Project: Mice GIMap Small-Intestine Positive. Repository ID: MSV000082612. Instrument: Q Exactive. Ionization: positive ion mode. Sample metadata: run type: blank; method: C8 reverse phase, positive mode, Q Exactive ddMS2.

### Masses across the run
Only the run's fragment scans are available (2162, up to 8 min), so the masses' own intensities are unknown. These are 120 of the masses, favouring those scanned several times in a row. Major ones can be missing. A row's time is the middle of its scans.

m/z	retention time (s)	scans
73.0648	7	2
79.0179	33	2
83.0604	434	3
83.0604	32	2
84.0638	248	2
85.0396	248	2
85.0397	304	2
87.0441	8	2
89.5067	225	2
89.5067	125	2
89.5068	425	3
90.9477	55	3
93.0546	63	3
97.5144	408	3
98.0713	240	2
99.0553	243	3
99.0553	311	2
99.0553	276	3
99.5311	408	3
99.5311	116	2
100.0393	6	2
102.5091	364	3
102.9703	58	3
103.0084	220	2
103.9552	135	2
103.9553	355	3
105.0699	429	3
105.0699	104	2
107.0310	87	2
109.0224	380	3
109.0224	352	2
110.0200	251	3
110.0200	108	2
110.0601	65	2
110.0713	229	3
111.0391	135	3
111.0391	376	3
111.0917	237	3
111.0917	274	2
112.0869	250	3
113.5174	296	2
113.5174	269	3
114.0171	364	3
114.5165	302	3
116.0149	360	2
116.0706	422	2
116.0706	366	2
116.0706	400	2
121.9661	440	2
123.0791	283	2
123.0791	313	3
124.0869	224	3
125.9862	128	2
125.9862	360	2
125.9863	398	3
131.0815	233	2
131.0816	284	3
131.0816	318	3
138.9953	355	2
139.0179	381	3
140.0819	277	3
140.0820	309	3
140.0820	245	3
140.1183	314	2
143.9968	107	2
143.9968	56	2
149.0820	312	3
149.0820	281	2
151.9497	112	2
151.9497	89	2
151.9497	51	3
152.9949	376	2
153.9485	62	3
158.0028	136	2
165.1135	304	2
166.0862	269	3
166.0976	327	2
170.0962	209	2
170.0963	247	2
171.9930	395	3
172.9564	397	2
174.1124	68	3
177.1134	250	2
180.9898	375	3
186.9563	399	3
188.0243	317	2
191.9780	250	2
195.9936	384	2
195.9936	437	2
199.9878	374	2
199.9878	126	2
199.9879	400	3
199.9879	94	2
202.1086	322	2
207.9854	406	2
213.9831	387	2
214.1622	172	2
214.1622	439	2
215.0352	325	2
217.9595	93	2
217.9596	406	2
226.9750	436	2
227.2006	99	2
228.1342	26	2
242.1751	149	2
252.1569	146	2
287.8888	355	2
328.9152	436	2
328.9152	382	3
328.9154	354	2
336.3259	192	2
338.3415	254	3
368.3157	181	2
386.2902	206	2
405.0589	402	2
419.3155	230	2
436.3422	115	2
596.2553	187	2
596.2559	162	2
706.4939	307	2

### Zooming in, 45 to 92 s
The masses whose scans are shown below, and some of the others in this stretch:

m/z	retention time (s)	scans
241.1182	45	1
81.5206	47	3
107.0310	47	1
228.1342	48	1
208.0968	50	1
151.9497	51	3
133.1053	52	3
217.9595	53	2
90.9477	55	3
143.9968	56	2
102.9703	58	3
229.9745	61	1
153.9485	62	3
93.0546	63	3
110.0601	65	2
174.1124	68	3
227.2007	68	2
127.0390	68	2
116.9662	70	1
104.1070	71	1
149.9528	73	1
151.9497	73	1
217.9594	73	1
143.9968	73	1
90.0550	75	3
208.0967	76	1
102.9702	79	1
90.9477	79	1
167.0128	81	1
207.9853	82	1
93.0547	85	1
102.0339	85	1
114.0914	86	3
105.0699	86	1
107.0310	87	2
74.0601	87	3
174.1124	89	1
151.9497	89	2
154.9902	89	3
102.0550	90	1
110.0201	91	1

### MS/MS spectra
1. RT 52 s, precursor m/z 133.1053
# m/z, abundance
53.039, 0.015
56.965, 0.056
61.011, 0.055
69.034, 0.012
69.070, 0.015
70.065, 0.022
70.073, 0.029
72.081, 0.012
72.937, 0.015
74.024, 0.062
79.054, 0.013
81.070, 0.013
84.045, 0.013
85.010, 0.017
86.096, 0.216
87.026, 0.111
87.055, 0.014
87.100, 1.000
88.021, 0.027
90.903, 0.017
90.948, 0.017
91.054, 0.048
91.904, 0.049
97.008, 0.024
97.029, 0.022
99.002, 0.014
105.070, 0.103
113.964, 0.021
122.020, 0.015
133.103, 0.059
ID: Ion formula C6H14NO2+; adduct and structure open. What was isolated is the M+1 isotope of that ion.

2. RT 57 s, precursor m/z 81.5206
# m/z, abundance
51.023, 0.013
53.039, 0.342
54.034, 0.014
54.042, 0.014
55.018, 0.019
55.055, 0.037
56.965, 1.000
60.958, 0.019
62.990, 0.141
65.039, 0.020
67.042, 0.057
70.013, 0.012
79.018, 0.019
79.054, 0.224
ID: Unassigned.

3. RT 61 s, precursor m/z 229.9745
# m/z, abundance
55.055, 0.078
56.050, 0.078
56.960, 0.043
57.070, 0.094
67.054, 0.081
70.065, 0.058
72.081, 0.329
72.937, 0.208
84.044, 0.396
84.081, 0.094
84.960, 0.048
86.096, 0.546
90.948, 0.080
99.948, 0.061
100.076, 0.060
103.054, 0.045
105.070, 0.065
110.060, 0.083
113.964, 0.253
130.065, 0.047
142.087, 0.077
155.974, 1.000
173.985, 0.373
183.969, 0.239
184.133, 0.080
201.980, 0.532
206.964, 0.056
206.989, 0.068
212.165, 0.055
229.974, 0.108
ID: Reads as iron adduct ion (FeC6H8NO5+). (p = 0.84)

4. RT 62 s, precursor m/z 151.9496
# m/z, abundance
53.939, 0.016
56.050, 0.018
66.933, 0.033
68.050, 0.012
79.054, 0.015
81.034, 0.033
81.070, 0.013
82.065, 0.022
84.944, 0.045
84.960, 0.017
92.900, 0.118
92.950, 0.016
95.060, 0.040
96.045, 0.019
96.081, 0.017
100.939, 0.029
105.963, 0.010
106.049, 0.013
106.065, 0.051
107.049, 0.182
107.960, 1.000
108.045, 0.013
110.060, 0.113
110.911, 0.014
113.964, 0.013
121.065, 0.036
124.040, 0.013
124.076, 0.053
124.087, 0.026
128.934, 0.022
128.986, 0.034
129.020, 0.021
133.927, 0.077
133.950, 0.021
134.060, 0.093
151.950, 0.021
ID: Mass differences fit CO2 to 107.960.

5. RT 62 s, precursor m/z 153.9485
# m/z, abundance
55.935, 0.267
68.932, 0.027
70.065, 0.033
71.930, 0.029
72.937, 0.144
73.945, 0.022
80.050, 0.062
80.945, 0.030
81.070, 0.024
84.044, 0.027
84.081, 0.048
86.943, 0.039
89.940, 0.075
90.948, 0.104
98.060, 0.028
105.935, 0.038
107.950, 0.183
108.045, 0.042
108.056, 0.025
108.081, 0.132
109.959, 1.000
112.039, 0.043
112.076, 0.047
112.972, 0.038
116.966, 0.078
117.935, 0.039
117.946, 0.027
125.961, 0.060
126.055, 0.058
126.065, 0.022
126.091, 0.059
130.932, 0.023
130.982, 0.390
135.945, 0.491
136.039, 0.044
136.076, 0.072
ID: Mass differences fit CO2 to 109.959.

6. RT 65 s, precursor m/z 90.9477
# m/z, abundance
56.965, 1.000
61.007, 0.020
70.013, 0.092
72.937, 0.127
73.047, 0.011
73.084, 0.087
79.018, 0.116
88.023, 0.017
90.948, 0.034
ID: Mass differences fit H2O to 72.937.

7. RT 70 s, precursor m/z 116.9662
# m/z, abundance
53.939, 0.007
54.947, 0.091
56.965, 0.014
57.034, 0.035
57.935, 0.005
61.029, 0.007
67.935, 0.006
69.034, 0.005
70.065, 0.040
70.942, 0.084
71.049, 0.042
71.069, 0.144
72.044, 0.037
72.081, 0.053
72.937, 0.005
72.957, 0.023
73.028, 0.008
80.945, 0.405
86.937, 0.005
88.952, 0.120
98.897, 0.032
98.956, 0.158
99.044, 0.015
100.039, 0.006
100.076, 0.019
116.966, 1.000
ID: Mass differences fit H2O to 98.956, 2 H2O to 80.945.

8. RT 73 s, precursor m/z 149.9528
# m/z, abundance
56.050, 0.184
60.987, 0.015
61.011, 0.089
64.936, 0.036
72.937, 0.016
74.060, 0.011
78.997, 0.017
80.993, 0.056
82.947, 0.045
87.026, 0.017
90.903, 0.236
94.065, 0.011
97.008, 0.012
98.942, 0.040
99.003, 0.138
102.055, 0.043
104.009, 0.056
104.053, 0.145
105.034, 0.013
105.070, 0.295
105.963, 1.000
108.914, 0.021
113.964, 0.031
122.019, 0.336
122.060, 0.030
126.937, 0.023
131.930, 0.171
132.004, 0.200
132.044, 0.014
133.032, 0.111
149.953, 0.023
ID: Mass differences fit CO2 to 105.963.

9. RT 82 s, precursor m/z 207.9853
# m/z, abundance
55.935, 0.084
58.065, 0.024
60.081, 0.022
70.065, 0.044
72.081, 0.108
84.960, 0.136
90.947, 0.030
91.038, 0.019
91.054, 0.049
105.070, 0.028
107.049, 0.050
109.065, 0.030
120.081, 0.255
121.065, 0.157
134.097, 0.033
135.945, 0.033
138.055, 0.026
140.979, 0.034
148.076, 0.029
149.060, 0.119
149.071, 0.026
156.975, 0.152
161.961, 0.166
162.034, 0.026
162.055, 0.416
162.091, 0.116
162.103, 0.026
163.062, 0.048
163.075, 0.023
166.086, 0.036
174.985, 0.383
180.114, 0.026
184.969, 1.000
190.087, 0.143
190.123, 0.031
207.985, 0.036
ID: No confident match or formula.

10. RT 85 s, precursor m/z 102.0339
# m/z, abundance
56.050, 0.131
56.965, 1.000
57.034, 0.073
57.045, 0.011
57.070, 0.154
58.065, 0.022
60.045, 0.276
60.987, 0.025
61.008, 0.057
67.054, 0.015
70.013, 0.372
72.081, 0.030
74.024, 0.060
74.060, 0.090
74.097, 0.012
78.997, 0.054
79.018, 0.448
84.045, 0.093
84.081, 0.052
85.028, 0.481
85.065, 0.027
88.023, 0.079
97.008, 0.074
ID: Unassigned.

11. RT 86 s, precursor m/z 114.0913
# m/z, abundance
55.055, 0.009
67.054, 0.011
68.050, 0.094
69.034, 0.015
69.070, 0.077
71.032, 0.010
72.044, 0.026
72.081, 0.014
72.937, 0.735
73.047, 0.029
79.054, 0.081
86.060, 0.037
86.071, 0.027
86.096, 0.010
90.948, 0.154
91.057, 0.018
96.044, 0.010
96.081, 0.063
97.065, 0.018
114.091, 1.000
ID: Ion formula probably C6H12NO+. May be an in-source fragment.

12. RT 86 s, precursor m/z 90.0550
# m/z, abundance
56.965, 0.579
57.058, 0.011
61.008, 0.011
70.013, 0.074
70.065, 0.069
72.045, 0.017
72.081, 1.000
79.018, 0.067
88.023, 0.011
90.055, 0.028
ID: Ion formula C3H8NO2+; adduct and structure open. Much of the strong signal is not assigned to this ion.

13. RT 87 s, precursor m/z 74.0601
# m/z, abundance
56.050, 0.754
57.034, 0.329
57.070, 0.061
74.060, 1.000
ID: Tentatively Aminoacetone, CC(=O)CN (C3H7NO, [M+H]+). (p = 0.52).
Peak formulas, by exact mass:
- m/z 56.050 C3H6N+ (loss of H2O)
- m/z 57.034 C3H5O+ (loss of NH3)
- m/z 74.060 precursor
Structure candidates for C3H7NO [M+H]+, most likely first:
- Aminoacetone, CC(=O)CN 52%
- something else 48%

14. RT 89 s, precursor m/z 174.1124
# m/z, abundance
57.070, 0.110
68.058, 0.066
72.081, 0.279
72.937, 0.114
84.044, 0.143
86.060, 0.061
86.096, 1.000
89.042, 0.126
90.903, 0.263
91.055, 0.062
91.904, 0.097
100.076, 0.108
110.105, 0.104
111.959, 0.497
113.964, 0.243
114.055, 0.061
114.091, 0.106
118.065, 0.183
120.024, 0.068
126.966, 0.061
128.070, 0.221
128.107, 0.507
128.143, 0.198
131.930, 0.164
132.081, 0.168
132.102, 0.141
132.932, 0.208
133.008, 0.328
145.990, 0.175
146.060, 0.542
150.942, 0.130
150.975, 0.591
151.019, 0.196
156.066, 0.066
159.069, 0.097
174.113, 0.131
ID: Likely formula C8H15NO3 ([M+H]+, ion C8H16NO3+).

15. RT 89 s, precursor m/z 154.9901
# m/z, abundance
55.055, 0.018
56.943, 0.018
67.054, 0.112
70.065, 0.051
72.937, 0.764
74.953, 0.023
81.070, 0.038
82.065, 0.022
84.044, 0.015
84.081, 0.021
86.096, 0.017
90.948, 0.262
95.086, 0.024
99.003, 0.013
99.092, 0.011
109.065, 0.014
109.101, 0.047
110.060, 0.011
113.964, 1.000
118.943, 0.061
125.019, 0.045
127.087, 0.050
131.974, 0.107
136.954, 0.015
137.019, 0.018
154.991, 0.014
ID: Reads as iron adduct ion (FeC4H7N2O+). (p = 0.91)

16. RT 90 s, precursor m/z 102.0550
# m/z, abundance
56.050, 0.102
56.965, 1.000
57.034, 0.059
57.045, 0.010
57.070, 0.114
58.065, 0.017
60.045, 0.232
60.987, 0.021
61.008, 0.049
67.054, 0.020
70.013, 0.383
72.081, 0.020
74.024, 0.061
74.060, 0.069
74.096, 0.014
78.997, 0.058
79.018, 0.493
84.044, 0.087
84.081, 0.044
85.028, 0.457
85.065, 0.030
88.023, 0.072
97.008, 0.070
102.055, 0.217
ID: Ion formula probably C4H8NO2+. Much of the strong signal is not assigned to this ion.

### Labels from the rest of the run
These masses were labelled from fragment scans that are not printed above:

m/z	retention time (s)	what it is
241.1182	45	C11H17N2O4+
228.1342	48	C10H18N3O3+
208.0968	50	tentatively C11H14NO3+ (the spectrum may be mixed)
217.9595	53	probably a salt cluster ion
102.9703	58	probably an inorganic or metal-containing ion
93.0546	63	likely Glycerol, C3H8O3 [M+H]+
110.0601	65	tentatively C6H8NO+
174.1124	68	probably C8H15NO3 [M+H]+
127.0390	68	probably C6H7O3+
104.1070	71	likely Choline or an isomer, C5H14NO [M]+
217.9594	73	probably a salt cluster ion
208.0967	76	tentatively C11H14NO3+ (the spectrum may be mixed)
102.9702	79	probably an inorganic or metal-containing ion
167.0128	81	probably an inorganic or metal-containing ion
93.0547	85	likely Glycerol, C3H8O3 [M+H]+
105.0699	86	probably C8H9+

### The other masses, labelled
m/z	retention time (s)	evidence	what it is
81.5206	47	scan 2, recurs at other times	no label (perhaps background, or a peak's tail)
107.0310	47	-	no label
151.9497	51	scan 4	no label
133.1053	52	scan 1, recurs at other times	perhaps an isotope peak of C6H14NO2+ (perhaps background, or a peak's tail)
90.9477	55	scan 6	no label
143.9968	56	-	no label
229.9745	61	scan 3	probably an iron adduct ion
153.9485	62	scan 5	no label
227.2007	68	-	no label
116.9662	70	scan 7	no label
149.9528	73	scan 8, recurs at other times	no label (perhaps background, or a peak's tail)
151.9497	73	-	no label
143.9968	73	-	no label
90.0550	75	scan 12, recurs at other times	probably C3H8NO2+ (the spectrum may be mixed) (perhaps background, or a peak's tail)
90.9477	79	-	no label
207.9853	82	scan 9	no label
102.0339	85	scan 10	no label
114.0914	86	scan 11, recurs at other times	tentatively C6H12NO+ (perhaps background, or a peak's tail)
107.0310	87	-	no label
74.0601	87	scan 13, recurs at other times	tentatively Aminoacetone, C3H7NO [M+H]+ (perhaps background, or a peak's tail)
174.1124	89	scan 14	probably C8H15NO3 [M+H]+
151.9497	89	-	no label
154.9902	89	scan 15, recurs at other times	probably an iron adduct ion (perhaps background, or a peak's tail)
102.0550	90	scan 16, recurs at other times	tentatively C4H8NO2+ (the spectrum may be mixed) (perhaps background, or a peak's tail)
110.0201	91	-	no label